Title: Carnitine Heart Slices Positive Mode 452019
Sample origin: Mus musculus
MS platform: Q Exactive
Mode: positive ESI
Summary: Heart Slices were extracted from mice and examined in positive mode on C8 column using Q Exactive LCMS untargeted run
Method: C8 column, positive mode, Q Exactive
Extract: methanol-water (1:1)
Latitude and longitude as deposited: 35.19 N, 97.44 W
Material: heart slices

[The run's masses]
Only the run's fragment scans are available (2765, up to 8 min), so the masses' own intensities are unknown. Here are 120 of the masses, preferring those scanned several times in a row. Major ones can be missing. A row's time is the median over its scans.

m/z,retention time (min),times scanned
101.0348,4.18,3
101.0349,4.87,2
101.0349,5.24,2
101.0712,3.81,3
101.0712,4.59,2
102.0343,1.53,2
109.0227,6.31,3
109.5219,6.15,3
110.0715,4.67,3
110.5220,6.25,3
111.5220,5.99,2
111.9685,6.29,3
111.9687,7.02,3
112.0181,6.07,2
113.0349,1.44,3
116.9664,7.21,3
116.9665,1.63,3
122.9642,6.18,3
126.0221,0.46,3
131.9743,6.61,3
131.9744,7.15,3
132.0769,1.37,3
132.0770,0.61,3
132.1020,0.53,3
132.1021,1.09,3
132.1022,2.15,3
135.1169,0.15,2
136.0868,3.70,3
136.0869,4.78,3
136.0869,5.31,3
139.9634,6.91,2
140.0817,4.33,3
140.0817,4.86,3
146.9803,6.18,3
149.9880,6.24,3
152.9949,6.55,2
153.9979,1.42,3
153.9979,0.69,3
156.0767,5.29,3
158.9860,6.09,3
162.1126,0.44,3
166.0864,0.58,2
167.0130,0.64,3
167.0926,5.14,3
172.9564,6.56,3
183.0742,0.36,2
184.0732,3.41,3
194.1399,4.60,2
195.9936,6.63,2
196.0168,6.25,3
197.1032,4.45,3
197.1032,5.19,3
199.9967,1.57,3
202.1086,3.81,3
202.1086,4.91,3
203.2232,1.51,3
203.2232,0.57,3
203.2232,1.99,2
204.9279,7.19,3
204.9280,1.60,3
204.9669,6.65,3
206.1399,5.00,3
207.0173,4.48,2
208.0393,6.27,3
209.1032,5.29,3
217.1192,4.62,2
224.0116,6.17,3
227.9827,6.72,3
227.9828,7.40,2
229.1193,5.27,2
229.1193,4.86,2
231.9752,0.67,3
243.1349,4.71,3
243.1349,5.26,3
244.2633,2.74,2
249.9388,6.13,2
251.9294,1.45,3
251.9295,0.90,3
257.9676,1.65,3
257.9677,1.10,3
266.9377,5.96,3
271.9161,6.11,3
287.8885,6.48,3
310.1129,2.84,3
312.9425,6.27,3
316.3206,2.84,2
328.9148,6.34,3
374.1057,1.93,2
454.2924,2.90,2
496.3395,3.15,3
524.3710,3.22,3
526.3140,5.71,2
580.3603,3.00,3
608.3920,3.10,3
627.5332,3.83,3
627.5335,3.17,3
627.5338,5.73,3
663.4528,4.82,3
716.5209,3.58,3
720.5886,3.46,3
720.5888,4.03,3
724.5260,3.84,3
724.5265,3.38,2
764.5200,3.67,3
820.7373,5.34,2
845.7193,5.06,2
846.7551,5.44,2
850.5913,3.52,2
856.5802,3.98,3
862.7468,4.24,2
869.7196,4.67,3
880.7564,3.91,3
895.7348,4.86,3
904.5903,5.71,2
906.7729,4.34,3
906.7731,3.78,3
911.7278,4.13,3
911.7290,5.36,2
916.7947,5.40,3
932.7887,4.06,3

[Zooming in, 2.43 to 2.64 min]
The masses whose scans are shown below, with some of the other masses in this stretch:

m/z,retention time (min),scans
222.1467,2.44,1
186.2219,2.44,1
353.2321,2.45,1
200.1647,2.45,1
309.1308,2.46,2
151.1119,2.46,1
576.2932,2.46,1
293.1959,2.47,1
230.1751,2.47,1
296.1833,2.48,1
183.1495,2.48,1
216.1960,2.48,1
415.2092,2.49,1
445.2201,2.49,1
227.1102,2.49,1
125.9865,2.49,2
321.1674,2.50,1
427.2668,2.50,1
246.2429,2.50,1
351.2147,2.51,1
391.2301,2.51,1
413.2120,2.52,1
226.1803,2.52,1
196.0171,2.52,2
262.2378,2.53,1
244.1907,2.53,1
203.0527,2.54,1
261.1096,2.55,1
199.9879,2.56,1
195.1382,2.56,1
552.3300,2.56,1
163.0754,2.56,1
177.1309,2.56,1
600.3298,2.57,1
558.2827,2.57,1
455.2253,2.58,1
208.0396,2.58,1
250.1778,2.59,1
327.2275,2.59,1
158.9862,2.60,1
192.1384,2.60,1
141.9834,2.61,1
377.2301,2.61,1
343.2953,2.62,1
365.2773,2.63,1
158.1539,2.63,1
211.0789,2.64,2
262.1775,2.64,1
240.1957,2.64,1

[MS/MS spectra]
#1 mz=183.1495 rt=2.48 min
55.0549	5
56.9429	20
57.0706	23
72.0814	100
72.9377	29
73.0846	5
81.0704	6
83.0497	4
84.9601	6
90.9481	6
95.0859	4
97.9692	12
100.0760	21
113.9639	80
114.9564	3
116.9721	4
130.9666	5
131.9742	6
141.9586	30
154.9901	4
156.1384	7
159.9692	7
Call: Likely formula C10H18N2O ([M+H]+, ion C10H19N2O+). Much of the strong signal is not assigned to this ion.

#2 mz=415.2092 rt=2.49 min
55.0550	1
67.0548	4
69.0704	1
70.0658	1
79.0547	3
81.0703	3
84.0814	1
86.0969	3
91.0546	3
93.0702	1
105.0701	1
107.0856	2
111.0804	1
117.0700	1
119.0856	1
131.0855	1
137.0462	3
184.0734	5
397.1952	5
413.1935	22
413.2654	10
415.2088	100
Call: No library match. No confident formula. Fragments with one fitting formula: 137.0462 C5H5N4O+, 131.0855 C10H11+, 119.0856 C9H11+, 117.0700 C9H9+, 107.0856 C8H11+, 105.0701 C8H9+, 93.0702 C7H9+, 91.0546 C7H7+, 86.0969 C5H12N+, 84.0814 C5H10N+, 81.0703 C6H9+, 79.0547 C6H7+, 70.0658 C4H8N+, 69.0704 C5H9+, 67.0548 C5H7+, 55.0550 C4H7+.

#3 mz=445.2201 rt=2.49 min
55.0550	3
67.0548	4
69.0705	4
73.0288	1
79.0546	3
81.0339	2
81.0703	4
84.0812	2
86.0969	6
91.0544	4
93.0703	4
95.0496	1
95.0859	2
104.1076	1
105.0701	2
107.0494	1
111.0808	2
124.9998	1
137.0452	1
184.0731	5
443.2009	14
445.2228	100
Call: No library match. No confident formula. Fragments with one fitting formula: 111.0808 C7H11O+, 107.0494 C7H7O+, 105.0701 C8H9+, 104.1076 C5H14NO+, 95.0859 C7H11+, 95.0496 C6H7O+, 93.0703 C7H9+, 91.0544 C7H7+, 86.0969 C5H12N+, 84.0812 C5H10N+, 81.0703 C6H9+, 81.0339 C5H5O+, 79.0546 C6H7+, 73.0288 C3H5O2+, 69.0705 C5H9+, 67.0548 C5H7+, 55.0550 C4H7+. Commonly read as 91.0544 (benzyl or tropylium), though other structures fit.

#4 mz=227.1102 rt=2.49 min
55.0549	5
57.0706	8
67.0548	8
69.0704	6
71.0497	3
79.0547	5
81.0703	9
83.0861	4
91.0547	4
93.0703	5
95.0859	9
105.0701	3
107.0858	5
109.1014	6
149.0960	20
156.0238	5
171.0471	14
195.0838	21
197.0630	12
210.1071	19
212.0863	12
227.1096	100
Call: Best ion formula, uncertain: C12H19O2S+.
Fragment ions: 55.0549 C4H7+; 57.0706 C4H9+; 67.0548 C5H7+; 69.0704 C5H9+; 71.0497 C4H7O+; 79.0547 C6H7+; 81.0703 C6H9+; 83.0861 C6H11+; 91.0547 C7H7+; 93.0703 C7H9+; 95.0859 C7H11+; 105.0701 C8H9+; 107.0858 C8H11+; 109.1014 C8H13+; 149.0960 C10H13O+ loss of C2H6OS; 156.0238 C7H8O2S+•; 171.0471 C8H11O2S+ loss of C4H8; 195.0838 C11H15OS+ loss of CH4O; 197.0630 C10H13O2S+ loss of C2H6; 210.1071 C12H18OS+•; 212.0863 C11H16O2S+•; 227.1096 precursor

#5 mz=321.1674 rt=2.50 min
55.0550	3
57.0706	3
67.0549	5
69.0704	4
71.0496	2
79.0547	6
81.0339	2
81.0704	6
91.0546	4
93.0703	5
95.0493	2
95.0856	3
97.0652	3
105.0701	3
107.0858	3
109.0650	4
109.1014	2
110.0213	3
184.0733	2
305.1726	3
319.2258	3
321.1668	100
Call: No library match. No confident formula. Fragments with one fitting formula: 109.1014 C8H13+, 109.0650 C7H9O+, 107.0858 C8H11+, 105.0701 C8H9+, 97.0652 C6H9O+, 95.0856 C7H11+, 95.0493 C6H7O+, 93.0703 C7H9+, 91.0546 C7H7+, 81.0704 C6H9+, 81.0339 C5H5O+, 79.0547 C6H7+, 71.0496 C4H7O+, 69.0704 C5H9+, 67.0549 C5H7+, 57.0706 C4H9+, 55.0550 C4H7+. Commonly read as 91.0546 (benzyl or tropylium), though other structures fit.

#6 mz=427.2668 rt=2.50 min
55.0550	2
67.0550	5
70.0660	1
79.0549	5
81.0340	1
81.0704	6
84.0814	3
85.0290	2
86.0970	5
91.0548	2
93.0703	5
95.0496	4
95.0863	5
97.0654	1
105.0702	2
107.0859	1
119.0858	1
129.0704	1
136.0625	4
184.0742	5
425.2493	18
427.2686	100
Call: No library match. No confident formula. Fragments with one fitting formula: 129.0704 C10H9+, 119.0858 C9H11+, 107.0859 C8H11+, 105.0702 C8H9+, 97.0654 C6H9O+, 95.0863 C7H11+, 95.0496 C6H7O+, 93.0703 C7H9+, 91.0548 C7H7+, 86.0970 C5H12N+, 85.0290 C4H5O2+, 84.0814 C5H10N+, 81.0704 C6H9+, 81.0340 C5H5O+, 79.0549 C6H7+, 70.0660 C4H8N+, 67.0550 C5H7+, 55.0550 C4H7+. Commonly read as 84.0814 (lysine or pipecolate immonium), though other structures fit.

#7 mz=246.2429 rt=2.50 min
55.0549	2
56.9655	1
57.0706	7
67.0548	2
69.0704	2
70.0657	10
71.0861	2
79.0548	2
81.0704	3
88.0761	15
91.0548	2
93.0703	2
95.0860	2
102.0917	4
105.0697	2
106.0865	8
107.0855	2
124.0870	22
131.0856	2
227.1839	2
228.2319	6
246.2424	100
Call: Composition C14H32NO2+; not identified further.
Fragment ions: 55.0549 C4H7+; 57.0706 C4H9+; 67.0548 C5H7+; 69.0704 C5H9+; 71.0861 C5H11+; 79.0548 C6H7+; 81.0704 C6H9+; 93.0703 C7H9+; 95.0860 C7H11+; 107.0855 C8H11+; 228.2319 C14H30NO+ loss of H2O; 246.2424 precursor

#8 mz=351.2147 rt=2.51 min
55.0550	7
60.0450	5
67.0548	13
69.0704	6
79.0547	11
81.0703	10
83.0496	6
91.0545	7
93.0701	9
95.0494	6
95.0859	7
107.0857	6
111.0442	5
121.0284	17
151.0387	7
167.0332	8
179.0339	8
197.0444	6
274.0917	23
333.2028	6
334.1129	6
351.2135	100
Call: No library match. No confident formula. Fragments with one fitting formula: 107.0857 C8H11+, 95.0859 C7H11+, 95.0494 C6H7O+, 93.0701 C7H9+, 91.0545 C7H7+, 83.0496 C5H7O+, 81.0703 C6H9+, 79.0547 C6H7+, 69.0704 C5H9+, 67.0548 C5H7+, 60.0450 C2H6NO+, 55.0550 C4H7+. Commonly read as 91.0545 (benzyl or tropylium), though other structures fit.

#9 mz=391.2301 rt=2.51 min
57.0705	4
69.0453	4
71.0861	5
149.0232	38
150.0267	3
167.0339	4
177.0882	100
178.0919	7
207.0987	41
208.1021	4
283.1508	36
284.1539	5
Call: Likely Hexa(methoxymethyl)melamine, COCN(COC)c1nc(N(COC)COC)nc(N(COC)COC)n1 (C15H30N6O6, [M+H]+). Class: Organonitrogen compounds.
Structure candidates for C15H30N6O6 [M+H]+, most likely first: Hexa(methoxymethyl)melamine, COCN(COC)c1nc(N(COC)COC)nc(N(COC)COC)n1 0.78; not listed 0.22
Fragment ions: 69.0453 C3H5N2+; 71.0861 C5H11+; 149.0232 C8H5O3+

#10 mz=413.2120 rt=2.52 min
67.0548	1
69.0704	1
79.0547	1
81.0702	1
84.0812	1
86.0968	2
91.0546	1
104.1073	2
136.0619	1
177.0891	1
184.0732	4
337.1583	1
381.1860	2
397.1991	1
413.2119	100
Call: Elutes with scan 9, and together they fit one molecule, C15H30N6O6, as [M+H]+ there and [M+Na]+ here. From this scan alone: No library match. No confident formula. Precursor loses CH4O to 381.1860. Fragments with one fitting formula: 104.1073 C5H14NO+, 91.0546 C7H7+, 86.0968 C5H12N+, 84.0812 C5H10N+, 81.0702 C6H9+, 79.0547 C6H7+, 69.0704 C5H9+, 67.0548 C5H7+. Commonly read as 104.1073 (choline), 91.0546 (benzyl or tropylium), though other structures fit.

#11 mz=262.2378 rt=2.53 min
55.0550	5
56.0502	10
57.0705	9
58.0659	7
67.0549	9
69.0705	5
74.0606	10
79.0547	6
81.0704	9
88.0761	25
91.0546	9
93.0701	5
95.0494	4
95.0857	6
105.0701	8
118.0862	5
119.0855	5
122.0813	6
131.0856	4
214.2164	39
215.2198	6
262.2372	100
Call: Tentatively N,N-bis(2-hydroxyethyl)decan-1-amine oxide, CCCCCCCCCC[N+]([O-])(CCO)CCO or a related isomer (C14H31NO3, [M+H]+). A better scan would help confirm this.
Fragment ions: 55.0550 C4H7+; 56.0502 C3H6N+; 57.0705 C4H9+; 58.0659 C3H8N+; 67.0549 C5H7+; 69.0705 C5H9+; 74.0606 C3H8NO+; 79.0547 C6H7+; 81.0704 C6H9+; 88.0761 C4H10NO+; 91.0546 C7H7+; 93.0701 C7H9+; 95.0494 C6H7O+; 95.0857 C7H11+; 105.0701 C8H9+; 118.0862 C5H12NO2+; 119.0855 C9H11+; 122.0813 C4H12NO3+; 214.2164 C13H28NO+ loss of CH4O2; 262.2372 precursor

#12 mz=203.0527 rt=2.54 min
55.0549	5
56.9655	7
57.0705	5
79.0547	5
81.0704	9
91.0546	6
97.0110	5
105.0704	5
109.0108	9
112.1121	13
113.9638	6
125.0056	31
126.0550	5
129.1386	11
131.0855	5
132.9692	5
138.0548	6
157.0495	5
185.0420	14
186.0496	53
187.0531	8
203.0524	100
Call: Tentatively Diphenylsulfoxide, [O-][S+](c1ccccc1)c1ccccc1 (C12H10OS, [M+H]+). Class: Benzene and substituted derivatives.
Structure candidates for C12H10OS [M+H]+, most likely first: Diphenylsulfoxide, [O-][S+](c1ccccc1)c1ccccc1 0.67; not listed 0.33
Fragment ions: 55.0549 C4H7+; 79.0547 C6H7+; 91.0546 C7H7+; 97.0110 C5H5S+; 105.0704 C8H9+ loss of C4H2OS; 109.0108 C6H5S+ loss of C6H6O; 125.0056 C6H5OS+ loss of C6H6; 131.0855 C10H11+ loss of C2OS; 185.0420 C12H9S+ loss of H2O; 186.0496 C12H10S+•; 203.0524 precursor

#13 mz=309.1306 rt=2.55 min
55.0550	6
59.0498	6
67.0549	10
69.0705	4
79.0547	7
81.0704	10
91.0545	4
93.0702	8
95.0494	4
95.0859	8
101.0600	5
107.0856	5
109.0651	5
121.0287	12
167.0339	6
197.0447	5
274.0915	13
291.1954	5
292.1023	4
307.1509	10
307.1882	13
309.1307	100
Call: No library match. No confident formula. Fragments with one fitting formula: 109.0651 C7H9O+, 107.0856 C8H11+, 101.0600 C5H9O2+, 95.0859 C7H11+, 95.0494 C6H7O+, 93.0702 C7H9+, 91.0545 C7H7+, 81.0704 C6H9+, 79.0547 C6H7+, 69.0705 C5H9+, 67.0549 C5H7+, 59.0498 C3H7O+, 55.0550 C4H7+. Commonly read as 91.0545 (benzyl or tropylium), though other structures fit.

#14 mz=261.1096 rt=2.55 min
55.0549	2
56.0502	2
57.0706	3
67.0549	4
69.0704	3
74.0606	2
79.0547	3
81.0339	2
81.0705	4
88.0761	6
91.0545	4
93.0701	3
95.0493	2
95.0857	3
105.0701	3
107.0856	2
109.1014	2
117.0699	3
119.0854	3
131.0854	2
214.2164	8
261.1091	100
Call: Likely formula C13H18O4 ([M+Na]+, ion C13H18NaO4+).
Fragment ions: 55.0549 C4H7+; 57.0706 C4H9+; 67.0549 C5H7+; 69.0704 C5H9+; 79.0547 C6H7+; 81.0339 C5H5O+; 81.0705 C6H9+; 91.0545 C7H7+; 93.0701 C7H9+; 95.0493 C6H7O+; 95.0857 C7H11+; 105.0701 C8H9+; 107.0856 C8H11+; 109.1014 C8H13+; 117.0699 C9H9+; 119.0854 C9H11+; 131.0854 C10H11+; 261.1091 precursor

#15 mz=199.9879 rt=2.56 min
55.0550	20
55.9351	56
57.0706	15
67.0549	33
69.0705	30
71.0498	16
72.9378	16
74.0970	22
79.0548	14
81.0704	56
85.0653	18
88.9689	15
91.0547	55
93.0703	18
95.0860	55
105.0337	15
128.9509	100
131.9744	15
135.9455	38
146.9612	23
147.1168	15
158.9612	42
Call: Reads as inorganic or metal-containing ion.

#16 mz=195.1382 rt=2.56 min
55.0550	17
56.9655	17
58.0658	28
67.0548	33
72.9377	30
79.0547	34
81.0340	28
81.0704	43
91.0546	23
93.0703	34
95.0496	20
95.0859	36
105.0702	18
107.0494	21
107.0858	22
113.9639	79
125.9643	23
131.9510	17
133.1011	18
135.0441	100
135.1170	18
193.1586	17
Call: Composition C12H19O2+; not identified further.
Fragment ions: 55.0550 C4H7+; 67.0548 C5H7+; 79.0547 C6H7+; 81.0340 C5H5O+; 81.0704 C6H9+; 91.0546 C7H7+; 93.0703 C7H9+; 95.0496 C6H7O+; 95.0859 C7H11+; 105.0702 C8H9+ loss of C4H10O2; 107.0494 C7H7O+ loss of C5H12O; 107.0858 C8H11+ loss of C4H8O2; 133.1011 C10H13+ loss of C2H6O2; 135.1170 C10H15+ loss of C2H4O2

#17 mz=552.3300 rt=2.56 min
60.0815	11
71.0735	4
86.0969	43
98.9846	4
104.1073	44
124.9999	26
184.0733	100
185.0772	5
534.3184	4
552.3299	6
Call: A weak lead: LPC 18:2;O2, C26H50NO9P, [M+H]+.
Fragment ions: 60.0815 C3H10N+; 86.0969 C5H12N+; 98.9846 H4O4P+; 104.1073 C5H14NO+; 124.9999 C2H6O4P+; 184.0733 C5H15NO4P+; 534.3184 C26H49NO8P+ loss of H2O; 552.3299 precursor

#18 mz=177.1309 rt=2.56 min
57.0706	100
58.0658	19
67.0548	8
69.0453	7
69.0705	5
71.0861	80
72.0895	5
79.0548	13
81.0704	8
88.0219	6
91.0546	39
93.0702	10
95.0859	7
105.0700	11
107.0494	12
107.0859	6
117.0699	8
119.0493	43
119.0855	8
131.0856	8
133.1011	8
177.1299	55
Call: Likely formula C9H20OS ([M+H]+, ion C9H21OS+).
Fragment ions: 57.0706 C4H9+; 67.0548 C5H7+; 69.0705 C5H9+; 71.0861 C5H11+; 81.0704 C6H9+; 95.0859 C7H11+; 177.1299 precursor

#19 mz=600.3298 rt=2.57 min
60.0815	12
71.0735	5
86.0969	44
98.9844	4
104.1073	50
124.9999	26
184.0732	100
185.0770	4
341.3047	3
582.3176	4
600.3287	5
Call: Likely formula C30H50NO9P ([M+H]+, ion C30H51NO9P+). Class: Glycerophospholipids.
Fragment ions: 60.0815 C3H10N+; 86.0969 C5H12N+; 98.9844 H4O4P+; 104.1073 C5H14NO+; 124.9999 C2H6O4P+; 184.0732 C5H15NO4P+; 600.3287 precursor

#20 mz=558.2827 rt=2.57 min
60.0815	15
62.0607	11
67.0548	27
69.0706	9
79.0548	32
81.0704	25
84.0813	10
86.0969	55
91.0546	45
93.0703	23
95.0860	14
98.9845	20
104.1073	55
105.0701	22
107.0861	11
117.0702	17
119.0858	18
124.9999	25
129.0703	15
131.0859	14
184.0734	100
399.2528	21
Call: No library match. Candidate ion formulas, none certain: C27H45NO9P+ 0.64. If right, neutral C27H44NO9P, [M+H]+. If C27H45NO9P+: fragment formulas: 184.0734 C5H15NO4P+, 131.0859 C10H11+, 129.0703 C10H9+, 124.9999 C2H6O4P+, 119.0858 C9H11+, 117.0702 C9H9+, 107.0861 C8H11+, 105.0701 C8H9+, 104.1073 C5H14NO+, 98.9845 H4O4P+, 95.0860 C7H11+, 93.0703 C7H9+, 91.0546 C7H7+, 86.0969 C5H12N+, 84.0813 C5H10N+, 81.0704 C6H9+, 79.0548 C6H7+, 69.0706 C5H9+, 67.0548 C5H7+, 62.0607 C2H8NO+, 60.0815 C3H10N+.

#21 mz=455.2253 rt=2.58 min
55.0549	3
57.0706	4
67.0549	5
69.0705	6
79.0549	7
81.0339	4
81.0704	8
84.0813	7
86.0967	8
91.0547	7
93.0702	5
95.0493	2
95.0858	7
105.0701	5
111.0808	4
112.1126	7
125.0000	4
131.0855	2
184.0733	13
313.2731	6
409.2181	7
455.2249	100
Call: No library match. No confident formula. Fragments with one fitting formula: 131.0855 C10H11+, 112.1126 C7H14N+, 111.0808 C7H11O+, 105.0701 C8H9+, 95.0858 C7H11+, 95.0493 C6H7O+, 93.0702 C7H9+, 91.0547 C7H7+, 86.0967 C5H12N+, 84.0813 C5H10N+, 81.0704 C6H9+, 81.0339 C5H5O+, 79.0549 C6H7+, 69.0705 C5H9+, 67.0549 C5H7+, 57.0706 C4H9+, 55.0549 C4H7+. Commonly read as 91.0547 (benzyl or tropylium), 84.0813 (lysine or pipecolate immonium), though other structures fit.

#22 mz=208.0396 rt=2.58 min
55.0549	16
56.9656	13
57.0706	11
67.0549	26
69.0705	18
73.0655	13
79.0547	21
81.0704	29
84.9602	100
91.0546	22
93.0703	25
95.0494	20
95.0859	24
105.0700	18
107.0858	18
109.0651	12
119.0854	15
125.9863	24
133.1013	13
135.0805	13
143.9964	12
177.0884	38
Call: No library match. No confident formula. Fragments with one fitting formula: 73.0655 C4H9O+, 69.0705 C5H9+, 67.0549 C5H7+, 57.0706 C4H9+, 55.0549 C4H7+.

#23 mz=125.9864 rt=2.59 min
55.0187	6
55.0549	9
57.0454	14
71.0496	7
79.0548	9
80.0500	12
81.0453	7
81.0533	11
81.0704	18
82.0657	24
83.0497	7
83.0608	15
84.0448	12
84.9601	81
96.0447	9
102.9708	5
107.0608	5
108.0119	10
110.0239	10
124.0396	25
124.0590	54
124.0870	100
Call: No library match. No confident formula.

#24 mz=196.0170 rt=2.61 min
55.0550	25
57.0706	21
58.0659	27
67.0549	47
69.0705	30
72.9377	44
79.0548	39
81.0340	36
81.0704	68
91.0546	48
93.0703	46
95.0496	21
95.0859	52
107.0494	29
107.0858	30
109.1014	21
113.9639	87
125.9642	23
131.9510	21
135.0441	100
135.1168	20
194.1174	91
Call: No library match. No confident formula. Fragments with one fitting formula: 107.0494 C7H7O+, 95.0496 C6H7O+, 91.0546 C7H7+, 81.0340 C5H5O+, 79.0548 C6H7+. Commonly read as 91.0546 (benzyl or tropylium), though other structures fit.

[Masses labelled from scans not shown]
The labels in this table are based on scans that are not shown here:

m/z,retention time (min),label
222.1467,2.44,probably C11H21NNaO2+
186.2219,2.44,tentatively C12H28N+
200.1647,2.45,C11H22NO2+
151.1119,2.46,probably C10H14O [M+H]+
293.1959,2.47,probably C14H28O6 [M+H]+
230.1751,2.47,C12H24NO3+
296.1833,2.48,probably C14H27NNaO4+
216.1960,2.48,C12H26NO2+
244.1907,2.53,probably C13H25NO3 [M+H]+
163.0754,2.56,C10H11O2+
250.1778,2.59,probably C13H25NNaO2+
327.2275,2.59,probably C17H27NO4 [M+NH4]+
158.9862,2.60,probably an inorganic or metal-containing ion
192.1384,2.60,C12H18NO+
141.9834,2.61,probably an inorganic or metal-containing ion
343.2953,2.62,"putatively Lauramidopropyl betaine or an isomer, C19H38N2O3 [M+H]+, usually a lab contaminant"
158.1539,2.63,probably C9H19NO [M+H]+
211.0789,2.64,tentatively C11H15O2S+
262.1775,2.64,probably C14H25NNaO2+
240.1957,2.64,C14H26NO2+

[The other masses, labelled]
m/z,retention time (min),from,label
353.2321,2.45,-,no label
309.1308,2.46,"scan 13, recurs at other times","no label (perhaps background, or a peak's tail)"
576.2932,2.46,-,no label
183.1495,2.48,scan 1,probably C10H18N2O [M+H]+ (the spectrum may be mixed)
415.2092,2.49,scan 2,no label
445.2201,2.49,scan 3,no label
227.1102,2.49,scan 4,tentatively C12H19O2S+
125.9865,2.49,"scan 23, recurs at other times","no label (perhaps background, or a peak's tail)"
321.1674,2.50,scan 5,no label
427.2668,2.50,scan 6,no label
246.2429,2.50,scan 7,C14H32NO2+
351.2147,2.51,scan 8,no label
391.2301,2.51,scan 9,"likely Hexa(methoxymethyl)melamine, C15H30N6O6 [M+H]+, usually a lab contaminant"
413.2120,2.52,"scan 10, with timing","probably [M+Na]+ of the molecule that gives 391.2301 (likely Hexa(methoxymethyl)melamine), usually a lab contaminant"
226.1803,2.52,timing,probably [M+H-H2O]+ of the molecule that gives 244.1907 (C13H25NO3)
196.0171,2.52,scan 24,no label
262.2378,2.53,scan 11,"tentatively N,N-bis(2-hydroxyethyl)decan-1-amine oxide or an isomer, C14H31NO3 [M+H]+, usually a lab contaminant"
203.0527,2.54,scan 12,"tentatively Diphenylsulfoxide, C12H10OS [M+H]+, usually a lab contaminant"
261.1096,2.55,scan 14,probably C13H18O4 [M+Na]+
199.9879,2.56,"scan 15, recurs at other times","probably an inorganic or metal-containing ion (perhaps background, or a peak's tail)"
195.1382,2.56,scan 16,C12H19O2+
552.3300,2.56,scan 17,"tentatively LPC 18:2;O2, C26H50NO9P [M+H]+"
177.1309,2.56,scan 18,probably C9H20OS [M+H]+
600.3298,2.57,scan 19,probably C30H50NO9P [M+H]+
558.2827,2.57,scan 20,no label
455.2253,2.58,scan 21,no label
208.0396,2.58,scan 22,no label
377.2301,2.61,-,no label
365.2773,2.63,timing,"probably [M+Na]+ of the molecule that gives 343.2953 (putatively Lauramidopropyl betaine or an isomer), usually a lab contaminant"

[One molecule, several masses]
- At 2.51 min, 2 masses probably come from one molecule, likely Hexa(methoxymethyl)melamine (C15H30N6O6), usually a lab contaminant: 391.2301 [M+H]+ and 413.2120 [M+Na]+.
- At 2.53 min, 2 masses probably come from one molecule, C13H25NO3: 244.1907 [M+H]+ and 226.1803 [M+H-H2O]+.
- At 2.62 min, 2 masses probably come from one molecule, putatively Lauramidopropyl betaine or an isomer (C19H38N2O3), usually a lab contaminant: 343.2953 [M+H]+ and 365.2773 [M+Na]+.